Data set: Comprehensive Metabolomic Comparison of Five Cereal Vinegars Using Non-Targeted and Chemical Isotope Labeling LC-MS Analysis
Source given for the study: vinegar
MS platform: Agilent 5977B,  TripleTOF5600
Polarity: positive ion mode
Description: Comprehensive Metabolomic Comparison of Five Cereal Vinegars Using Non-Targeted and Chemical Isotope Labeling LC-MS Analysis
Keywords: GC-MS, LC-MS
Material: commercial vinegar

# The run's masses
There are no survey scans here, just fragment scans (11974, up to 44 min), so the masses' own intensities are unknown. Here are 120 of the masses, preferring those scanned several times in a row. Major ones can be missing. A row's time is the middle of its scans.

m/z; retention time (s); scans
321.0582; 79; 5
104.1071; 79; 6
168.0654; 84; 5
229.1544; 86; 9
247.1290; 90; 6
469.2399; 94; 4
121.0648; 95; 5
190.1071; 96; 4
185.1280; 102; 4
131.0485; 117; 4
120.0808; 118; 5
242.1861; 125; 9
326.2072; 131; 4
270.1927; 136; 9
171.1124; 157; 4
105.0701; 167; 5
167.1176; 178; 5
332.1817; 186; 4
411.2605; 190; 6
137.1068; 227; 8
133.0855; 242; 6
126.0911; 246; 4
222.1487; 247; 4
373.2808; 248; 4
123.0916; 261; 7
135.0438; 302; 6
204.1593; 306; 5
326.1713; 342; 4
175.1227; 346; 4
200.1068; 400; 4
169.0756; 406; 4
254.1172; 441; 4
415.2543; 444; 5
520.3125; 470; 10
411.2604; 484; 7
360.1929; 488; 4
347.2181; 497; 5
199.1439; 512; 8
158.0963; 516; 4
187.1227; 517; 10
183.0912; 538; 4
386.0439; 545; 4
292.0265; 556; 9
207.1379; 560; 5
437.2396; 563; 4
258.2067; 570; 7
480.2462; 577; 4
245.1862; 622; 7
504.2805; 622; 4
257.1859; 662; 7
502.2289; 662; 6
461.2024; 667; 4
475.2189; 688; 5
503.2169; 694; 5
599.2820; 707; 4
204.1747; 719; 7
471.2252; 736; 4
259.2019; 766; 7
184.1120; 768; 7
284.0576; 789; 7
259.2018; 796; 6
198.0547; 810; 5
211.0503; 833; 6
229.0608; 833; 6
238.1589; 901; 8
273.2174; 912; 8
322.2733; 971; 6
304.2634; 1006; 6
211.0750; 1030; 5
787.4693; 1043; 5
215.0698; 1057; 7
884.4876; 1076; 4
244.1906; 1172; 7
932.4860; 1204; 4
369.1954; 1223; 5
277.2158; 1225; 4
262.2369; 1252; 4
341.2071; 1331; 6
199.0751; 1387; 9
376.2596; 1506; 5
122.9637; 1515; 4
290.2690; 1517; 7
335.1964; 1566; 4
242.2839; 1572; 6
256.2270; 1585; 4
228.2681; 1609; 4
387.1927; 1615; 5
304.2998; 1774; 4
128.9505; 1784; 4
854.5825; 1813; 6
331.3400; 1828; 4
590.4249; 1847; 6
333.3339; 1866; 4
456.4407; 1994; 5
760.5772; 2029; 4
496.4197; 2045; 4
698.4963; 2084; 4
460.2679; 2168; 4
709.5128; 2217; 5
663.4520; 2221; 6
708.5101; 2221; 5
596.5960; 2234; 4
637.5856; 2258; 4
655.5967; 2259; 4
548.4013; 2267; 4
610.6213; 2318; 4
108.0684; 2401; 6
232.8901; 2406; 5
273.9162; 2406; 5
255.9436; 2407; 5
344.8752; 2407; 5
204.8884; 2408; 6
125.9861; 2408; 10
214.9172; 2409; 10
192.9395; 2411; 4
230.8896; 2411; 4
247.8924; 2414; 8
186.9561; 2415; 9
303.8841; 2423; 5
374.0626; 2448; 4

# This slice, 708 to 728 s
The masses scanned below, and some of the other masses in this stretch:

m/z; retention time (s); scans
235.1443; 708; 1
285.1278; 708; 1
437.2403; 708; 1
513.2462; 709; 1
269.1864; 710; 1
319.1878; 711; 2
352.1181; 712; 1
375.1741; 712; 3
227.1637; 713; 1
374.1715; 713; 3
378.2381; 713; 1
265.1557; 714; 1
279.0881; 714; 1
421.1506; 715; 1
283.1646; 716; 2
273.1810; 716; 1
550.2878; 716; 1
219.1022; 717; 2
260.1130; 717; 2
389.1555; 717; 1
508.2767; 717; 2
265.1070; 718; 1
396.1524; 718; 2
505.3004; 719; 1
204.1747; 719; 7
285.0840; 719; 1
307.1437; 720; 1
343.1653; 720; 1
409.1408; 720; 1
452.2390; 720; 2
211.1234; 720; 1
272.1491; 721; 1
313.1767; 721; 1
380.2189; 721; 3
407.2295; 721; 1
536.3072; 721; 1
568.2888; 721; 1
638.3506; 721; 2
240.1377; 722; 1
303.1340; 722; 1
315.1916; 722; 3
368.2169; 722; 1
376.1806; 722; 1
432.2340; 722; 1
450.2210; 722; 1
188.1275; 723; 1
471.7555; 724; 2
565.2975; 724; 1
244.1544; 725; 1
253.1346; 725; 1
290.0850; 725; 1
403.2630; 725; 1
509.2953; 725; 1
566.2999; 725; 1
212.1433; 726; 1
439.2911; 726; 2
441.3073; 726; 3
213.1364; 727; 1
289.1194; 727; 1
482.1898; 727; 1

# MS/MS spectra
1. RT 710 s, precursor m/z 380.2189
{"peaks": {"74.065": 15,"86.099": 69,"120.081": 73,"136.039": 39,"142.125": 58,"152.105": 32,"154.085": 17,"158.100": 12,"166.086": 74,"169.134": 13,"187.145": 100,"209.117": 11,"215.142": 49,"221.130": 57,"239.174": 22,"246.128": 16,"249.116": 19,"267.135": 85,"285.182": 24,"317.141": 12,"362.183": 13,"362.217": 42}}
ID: Fragments with one fitting formula: 120.081 C8H10N+. No formula scored well. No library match.

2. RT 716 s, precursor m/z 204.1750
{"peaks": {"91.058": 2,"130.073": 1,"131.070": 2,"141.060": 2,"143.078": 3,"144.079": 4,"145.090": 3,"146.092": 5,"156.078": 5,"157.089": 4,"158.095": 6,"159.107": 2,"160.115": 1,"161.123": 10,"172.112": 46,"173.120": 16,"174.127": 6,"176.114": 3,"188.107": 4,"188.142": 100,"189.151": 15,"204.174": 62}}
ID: Best ion formula, uncertain: C14H22N+. This spectrum alone may not be enough to confirm it.

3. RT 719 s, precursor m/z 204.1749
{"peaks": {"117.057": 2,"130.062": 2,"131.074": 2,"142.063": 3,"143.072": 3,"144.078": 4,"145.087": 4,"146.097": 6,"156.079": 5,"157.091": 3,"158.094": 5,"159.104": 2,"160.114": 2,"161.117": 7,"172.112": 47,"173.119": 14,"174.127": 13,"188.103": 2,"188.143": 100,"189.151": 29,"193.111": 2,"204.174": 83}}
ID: Best ion formula, uncertain: C14H22N+. This spectrum alone may not be enough to confirm it. Confidence 0.67.
Peak formulas, by exact mass:
- m/z 204.174 C14H22N+ precursor
- m/z 189.151 C13H19N+•
- m/z 188.143 C13H18N+ loss of CH4
- m/z 174.127 C12H16N+ loss of C2H6
- m/z 146.097 C10H12N+ loss of C4H10

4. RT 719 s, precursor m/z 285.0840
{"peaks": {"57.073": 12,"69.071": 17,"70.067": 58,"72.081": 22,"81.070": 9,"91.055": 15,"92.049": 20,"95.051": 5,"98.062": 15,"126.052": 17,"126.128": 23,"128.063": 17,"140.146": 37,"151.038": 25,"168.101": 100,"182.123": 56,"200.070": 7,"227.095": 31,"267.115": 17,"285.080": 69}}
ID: Fragments with one fitting formula: 92.049 C6H6N+, 91.055 C7H7+, 81.070 C6H9+, 72.081 C4H10N+, 69.071 C5H9+. No formula scored well. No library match.

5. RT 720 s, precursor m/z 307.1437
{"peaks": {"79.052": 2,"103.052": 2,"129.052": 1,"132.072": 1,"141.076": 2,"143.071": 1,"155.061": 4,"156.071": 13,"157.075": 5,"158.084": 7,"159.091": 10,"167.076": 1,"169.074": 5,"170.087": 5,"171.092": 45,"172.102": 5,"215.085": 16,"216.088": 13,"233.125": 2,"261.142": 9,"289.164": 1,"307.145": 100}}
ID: Ion C19H19N2O2+, likely [M+H]+ of C19H18N2O2; structure open. Confidence 0.71.
Peak formulas, by exact mass:
- m/z 307.145 C19H19N2O2+ precursor
- m/z 216.088 C12H12N2O2+•
- m/z 215.085 C17H11+ loss of C2H8N2O2
- m/z 171.092 C11H11N2+
- m/z 159.091 C10H11N2+
- m/z 158.084 C10H10N2+•
- m/z 155.061 C10H7N2+

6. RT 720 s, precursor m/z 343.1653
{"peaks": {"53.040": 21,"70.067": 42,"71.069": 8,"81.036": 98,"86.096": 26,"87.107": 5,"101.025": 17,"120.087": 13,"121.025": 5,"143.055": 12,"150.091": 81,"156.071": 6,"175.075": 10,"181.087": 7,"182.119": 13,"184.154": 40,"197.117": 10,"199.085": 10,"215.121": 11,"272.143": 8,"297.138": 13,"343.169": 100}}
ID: Best ion formula, uncertain: C19H23N2O4+.

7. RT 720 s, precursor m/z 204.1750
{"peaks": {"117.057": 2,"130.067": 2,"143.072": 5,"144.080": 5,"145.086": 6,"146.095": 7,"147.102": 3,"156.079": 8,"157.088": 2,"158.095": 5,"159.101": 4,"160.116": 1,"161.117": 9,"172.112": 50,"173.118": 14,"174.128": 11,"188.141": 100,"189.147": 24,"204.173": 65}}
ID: Fragments with one fitting formula: 174.128 C12H16N+. No formula scored well. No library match.

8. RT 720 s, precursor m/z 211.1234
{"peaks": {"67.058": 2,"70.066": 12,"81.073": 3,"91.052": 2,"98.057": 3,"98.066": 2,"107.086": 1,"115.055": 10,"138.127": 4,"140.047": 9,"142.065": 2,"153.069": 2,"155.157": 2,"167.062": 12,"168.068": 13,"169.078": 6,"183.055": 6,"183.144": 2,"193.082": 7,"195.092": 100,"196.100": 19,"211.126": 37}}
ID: Ion C14H15N2+, likely [M+H]+ of C14H14N2; structure open. Confidence 0.93.
Candidates for C14H14N2 [M+H]+, with the chance of each:
- 14% 1-propan-2-yl-9H-pyrido[3,4-b]indole, CC(C)c1nccc2c1[nH]c1ccccc12
- 86% none of these
Peak formulas, by exact mass:
- m/z 211.126 C14H15N2+ precursor
- m/z 196.100 C13H12N2+•
- m/z 195.092 C13H11N2+ loss of CH4
- m/z 168.068 C11H8N2+•
- m/z 167.062 C11H7N2+ loss of C3H8
- m/z 115.055 C9H7+ loss of C5H8N2
- m/z 70.066 C4H8N+

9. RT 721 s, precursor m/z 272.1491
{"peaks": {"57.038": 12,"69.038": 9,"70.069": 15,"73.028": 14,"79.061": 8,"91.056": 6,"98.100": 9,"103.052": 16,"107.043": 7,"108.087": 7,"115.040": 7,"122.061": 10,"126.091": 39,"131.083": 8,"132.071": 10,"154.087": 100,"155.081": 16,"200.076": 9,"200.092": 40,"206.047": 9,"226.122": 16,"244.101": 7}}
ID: Ion C13H22NO5+, likely [M+H]+ of C13H21NO5; structure open. Confidence 0.79.
Peak formulas, by exact mass:
- m/z 226.122 C12H18O4+•
- m/z 200.092 C9H14NO4+ loss of C4H8O
- m/z 154.087 C8H12NO2+
- m/z 126.091 C7H12NO+
- m/z 122.061 C7H8NO+
- m/z 115.040 C5H7O3+
- m/z 73.028 C3H5O2+

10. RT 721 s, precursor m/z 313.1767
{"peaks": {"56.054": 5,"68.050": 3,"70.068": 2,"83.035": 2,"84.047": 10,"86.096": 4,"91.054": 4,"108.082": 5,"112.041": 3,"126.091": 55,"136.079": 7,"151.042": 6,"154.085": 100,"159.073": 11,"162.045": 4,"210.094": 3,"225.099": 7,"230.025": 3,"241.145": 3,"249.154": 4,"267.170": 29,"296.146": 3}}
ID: Best ion formula, uncertain: C15H25N2O5+. Another ion of the same compound would help confirm this.

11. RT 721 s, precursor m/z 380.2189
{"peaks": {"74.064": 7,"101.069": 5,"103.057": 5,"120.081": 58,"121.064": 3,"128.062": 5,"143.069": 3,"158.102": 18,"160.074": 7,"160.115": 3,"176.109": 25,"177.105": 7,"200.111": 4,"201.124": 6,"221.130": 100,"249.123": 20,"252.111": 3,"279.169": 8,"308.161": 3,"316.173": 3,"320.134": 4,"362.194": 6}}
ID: [M+H]+ of C19H29N3O5; a weak lead is Thr-Phe-Leu, CC(C)CC(NC(=O)C(Cc1ccccc1)NC(=O)C(N)C(C)O)C(=O)O or something close to it. Confidence 0.50.
Candidates for C19H29N3O5 [M+H]+, with the chance of each:
- 22% Thr-Phe-Leu, CC(C)CC(NC(=O)C(Cc1ccccc1)NC(=O)C(N)C(C)O)C(=O)O
- 9% Thr-Phe-Ile, CCC(C)C(NC(=O)C(Cc1ccccc1)NC(=O)C(N)C(C)O)C(=O)O
- 69% none of these
Peak formulas, by exact mass:
- m/z 279.169 C15H23N2O3+
- m/z 249.123 C13H17N2O3+
- m/z 221.130 C12H17N2O2+
- m/z 201.124 C9H17N2O3+
- m/z 120.081 C8H10N+

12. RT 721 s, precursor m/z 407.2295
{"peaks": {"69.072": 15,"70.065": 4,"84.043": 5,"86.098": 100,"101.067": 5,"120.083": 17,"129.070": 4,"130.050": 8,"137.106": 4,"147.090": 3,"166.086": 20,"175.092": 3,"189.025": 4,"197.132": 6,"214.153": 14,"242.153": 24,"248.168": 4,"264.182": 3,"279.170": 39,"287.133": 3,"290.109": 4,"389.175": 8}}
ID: Best ion formula, uncertain: C20H31N4O5+. Confidence 0.57.
Candidates for C20H30N4O5 [M+H]+, with the chance of each:
- 13% Gln-Ile-Phe, CCC(C)C(NC(=O)C(N)CCC(N)=O)C(=O)NC(Cc1ccccc1)C(=O)O
- 10% Leu-Gln-Phe, CC(C)CC(N)C(=O)NC(CCC(N)=O)C(=O)NC(Cc1ccccc1)C(=O)O
- 9% Gln-Leu-Phe, CC(C)CC(NC(=O)C(N)CCC(N)=O)C(=O)NC(Cc1ccccc1)C(=O)O
- 68% none of these
Peak formulas, by exact mass:
- m/z 279.170 C15H23N2O3+
- m/z 197.132 C15H17+
- m/z 166.086 C9H12NO2+
- m/z 130.050 C5H8NO3+
- m/z 129.070 C10H9+
- m/z 86.098 C5H12N+
- m/z 70.065 C4H8N+

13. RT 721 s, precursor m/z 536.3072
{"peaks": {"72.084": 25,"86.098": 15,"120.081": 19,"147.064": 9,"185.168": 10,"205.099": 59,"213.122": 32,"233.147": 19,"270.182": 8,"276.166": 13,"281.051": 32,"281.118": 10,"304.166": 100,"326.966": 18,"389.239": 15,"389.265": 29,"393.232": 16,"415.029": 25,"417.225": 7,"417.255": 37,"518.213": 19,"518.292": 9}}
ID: Fragments with one fitting formula: 120.081 C8H10N+, 86.098 C5H12N+. No formula scored well. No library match.

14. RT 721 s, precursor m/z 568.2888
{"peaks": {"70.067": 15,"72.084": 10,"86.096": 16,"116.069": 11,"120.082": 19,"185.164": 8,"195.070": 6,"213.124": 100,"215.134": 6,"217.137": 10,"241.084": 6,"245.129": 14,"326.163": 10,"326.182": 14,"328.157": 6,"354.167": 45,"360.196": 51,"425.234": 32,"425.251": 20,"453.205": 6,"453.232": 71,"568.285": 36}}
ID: Fragments with one fitting formula: 120.082 C8H10N+, 86.096 C5H12N+. No formula scored well. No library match.

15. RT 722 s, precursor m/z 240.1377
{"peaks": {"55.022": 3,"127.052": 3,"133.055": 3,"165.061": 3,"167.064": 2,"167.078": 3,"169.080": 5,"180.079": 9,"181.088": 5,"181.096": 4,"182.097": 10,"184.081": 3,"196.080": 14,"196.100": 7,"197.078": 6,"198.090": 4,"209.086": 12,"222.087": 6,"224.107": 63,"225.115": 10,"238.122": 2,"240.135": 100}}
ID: Ranked ion formulas (unconfirmed): C16H18NO+, score 0.84. If right, neutral C16H17NO, [M+H]+. Assuming C16H18NO+: fragments: 224.107 C15H14NO+, 182.097 C13H12N+. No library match.

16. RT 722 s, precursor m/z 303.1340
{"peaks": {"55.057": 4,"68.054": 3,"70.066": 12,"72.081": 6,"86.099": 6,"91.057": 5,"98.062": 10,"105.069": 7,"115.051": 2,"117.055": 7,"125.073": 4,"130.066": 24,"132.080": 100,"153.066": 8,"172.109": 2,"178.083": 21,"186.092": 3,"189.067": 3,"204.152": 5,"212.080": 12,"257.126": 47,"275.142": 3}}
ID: Best ion formula, uncertain: C16H19N2O4+. This spectrum alone may not be enough to confirm it. Confidence 0.56.
Peak formulas, by exact mass:
- m/z 212.080 C9H12N2O4+•
- m/z 153.066 C7H9N2O2+
- m/z 132.080 C9H10N+
- m/z 117.055 C5H9O3+
- m/z 105.069 C8H9+
- m/z 72.081 C4H10N+
- m/z 70.066 C4H8N+

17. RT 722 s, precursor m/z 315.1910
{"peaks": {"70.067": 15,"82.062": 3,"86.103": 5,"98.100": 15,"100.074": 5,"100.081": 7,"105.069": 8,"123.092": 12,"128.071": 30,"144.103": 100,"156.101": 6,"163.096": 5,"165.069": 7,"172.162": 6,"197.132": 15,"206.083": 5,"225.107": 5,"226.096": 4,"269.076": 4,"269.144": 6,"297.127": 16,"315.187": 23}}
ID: Best ion formula, uncertain: C15H27N2O5+. Confidence 0.57.
Peak formulas, by exact mass:
- m/z 165.069 C13H9+
- m/z 156.101 C8H14NO2+
- m/z 144.103 C7H14NO2+
- m/z 128.071 C6H10NO2+
- m/z 123.092 C7H11N2+

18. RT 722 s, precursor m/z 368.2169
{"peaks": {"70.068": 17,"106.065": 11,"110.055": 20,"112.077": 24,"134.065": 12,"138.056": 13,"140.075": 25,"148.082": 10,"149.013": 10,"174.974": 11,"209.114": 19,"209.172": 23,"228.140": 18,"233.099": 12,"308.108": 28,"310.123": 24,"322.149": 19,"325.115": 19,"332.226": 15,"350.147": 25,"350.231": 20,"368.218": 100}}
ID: Fragments with one fitting formula: 138.056 C7H8NO2+, 112.077 C6H10NO+, 106.065 C7H8N+. No formula scored well. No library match.

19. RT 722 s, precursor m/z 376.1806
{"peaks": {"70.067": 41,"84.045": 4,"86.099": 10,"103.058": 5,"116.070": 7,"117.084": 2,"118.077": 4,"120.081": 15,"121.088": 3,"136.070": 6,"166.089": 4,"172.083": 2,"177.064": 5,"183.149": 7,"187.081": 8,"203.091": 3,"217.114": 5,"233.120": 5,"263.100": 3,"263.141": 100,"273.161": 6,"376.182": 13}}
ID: Fragments with one fitting formula: 120.081 C8H10N+, 116.070 C5H10NO2+. No formula scored well. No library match.

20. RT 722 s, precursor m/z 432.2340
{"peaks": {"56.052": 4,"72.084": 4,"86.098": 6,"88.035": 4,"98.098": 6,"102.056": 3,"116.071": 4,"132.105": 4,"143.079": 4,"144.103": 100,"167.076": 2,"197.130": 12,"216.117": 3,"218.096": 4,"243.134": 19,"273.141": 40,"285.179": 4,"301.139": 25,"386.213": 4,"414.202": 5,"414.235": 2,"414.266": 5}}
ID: Fragments with one fitting formula: 144.103 C7H14NO2+, 98.098 C6H12N+. No formula scored well. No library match.

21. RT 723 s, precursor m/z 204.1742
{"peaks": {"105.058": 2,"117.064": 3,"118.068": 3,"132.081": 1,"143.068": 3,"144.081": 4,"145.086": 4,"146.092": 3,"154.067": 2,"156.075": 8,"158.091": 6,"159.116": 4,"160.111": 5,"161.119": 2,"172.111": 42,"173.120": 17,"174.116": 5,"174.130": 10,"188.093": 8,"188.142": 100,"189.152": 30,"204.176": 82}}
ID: Best ion formula, uncertain: C14H22N+. This spectrum alone may not be enough to confirm it.

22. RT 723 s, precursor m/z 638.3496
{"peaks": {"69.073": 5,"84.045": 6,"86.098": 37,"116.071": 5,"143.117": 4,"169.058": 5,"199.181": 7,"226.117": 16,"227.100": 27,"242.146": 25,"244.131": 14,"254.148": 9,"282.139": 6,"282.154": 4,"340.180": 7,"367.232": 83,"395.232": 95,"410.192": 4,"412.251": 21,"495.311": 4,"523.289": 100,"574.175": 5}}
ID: Ion C29H48N7O9+, likely [M+H]+ of C29H47N7O9; structure open. Confidence 0.97. Class: Polypeptides.
Peak formulas, by exact mass:
- m/z 410.192 C19H28N3O7+
- m/z 340.180 C23H22N3+
- m/z 242.146 C6H20N5O5+
- m/z 227.100 C5H15N4O6+
- m/z 199.181 C11H23N2O+
- m/z 116.071 C5H10NO2+
- m/z 86.098 C5H12N+
- m/z 84.045 C4H6NO+

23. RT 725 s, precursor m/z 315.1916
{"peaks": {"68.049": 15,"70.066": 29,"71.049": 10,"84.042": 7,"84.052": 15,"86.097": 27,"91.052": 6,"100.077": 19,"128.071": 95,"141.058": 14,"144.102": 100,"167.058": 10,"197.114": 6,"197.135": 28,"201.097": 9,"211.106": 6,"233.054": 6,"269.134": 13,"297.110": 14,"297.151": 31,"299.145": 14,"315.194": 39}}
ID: Fragments with one fitting formula: 128.071 C6H10NO2+, 86.097 C5H12N+, 70.066 C4H8N+, 68.049 C4H6N+. No formula scored well. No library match.

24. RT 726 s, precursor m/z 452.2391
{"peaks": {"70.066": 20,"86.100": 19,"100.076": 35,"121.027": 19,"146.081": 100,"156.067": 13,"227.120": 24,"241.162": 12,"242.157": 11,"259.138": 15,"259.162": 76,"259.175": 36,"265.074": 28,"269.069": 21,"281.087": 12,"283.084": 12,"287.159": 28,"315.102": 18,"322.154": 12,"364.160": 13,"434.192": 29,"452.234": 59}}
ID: Fragments with one fitting formula: 146.081 C6H12NO3+, 70.066 C4H8N+. No formula scored well. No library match.

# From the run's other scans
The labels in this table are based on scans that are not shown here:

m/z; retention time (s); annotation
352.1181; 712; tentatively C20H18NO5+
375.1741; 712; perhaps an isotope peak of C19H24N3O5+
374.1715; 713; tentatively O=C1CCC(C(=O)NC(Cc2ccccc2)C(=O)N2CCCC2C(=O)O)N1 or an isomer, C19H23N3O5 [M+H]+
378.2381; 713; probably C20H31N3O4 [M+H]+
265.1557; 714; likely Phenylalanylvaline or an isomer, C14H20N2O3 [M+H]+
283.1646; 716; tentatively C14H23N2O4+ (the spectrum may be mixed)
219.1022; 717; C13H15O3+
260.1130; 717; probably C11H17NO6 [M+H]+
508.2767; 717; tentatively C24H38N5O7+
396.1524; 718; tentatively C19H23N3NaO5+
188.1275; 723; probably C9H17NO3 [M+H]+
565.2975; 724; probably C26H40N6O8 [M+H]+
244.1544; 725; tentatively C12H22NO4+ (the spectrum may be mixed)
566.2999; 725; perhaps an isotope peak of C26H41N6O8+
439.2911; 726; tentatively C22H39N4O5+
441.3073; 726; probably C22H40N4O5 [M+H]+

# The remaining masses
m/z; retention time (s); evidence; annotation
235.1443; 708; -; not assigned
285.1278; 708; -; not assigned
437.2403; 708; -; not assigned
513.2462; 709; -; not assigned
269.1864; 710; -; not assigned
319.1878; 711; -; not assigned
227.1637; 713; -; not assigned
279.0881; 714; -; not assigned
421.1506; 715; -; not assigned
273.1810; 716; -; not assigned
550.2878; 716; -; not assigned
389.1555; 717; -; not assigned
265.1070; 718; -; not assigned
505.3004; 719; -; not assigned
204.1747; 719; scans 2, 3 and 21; tentatively C14H22N+
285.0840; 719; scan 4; not assigned
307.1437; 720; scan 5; probably C19H18N2O2 [M+H]+
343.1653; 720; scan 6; tentatively C19H23N2O4+
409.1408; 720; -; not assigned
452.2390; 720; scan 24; not assigned
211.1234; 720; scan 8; probably C14H14N2 [M+H]+
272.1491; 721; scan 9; probably C13H21NO5 [M+H]+
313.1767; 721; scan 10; tentatively C15H25N2O5+
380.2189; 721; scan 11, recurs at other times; tentatively Thr-Phe-Leu or an isomer, C19H29N3O5 [M+H]+ (perhaps background, or a peak's tail)
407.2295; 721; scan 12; tentatively C20H31N4O5+
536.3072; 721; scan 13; not assigned
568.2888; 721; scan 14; not assigned
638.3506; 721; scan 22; probably C29H47N7O9 [M+H]+
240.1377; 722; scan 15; not assigned
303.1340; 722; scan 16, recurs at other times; tentatively C16H19N2O4+ (perhaps background, or a peak's tail)
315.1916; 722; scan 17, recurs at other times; tentatively C15H27N2O5+ (perhaps background, or a peak's tail)
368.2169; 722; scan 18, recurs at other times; not assigned (perhaps background, or a peak's tail)
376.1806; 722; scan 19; not assigned
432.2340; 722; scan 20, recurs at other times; not assigned (perhaps background, or a peak's tail)
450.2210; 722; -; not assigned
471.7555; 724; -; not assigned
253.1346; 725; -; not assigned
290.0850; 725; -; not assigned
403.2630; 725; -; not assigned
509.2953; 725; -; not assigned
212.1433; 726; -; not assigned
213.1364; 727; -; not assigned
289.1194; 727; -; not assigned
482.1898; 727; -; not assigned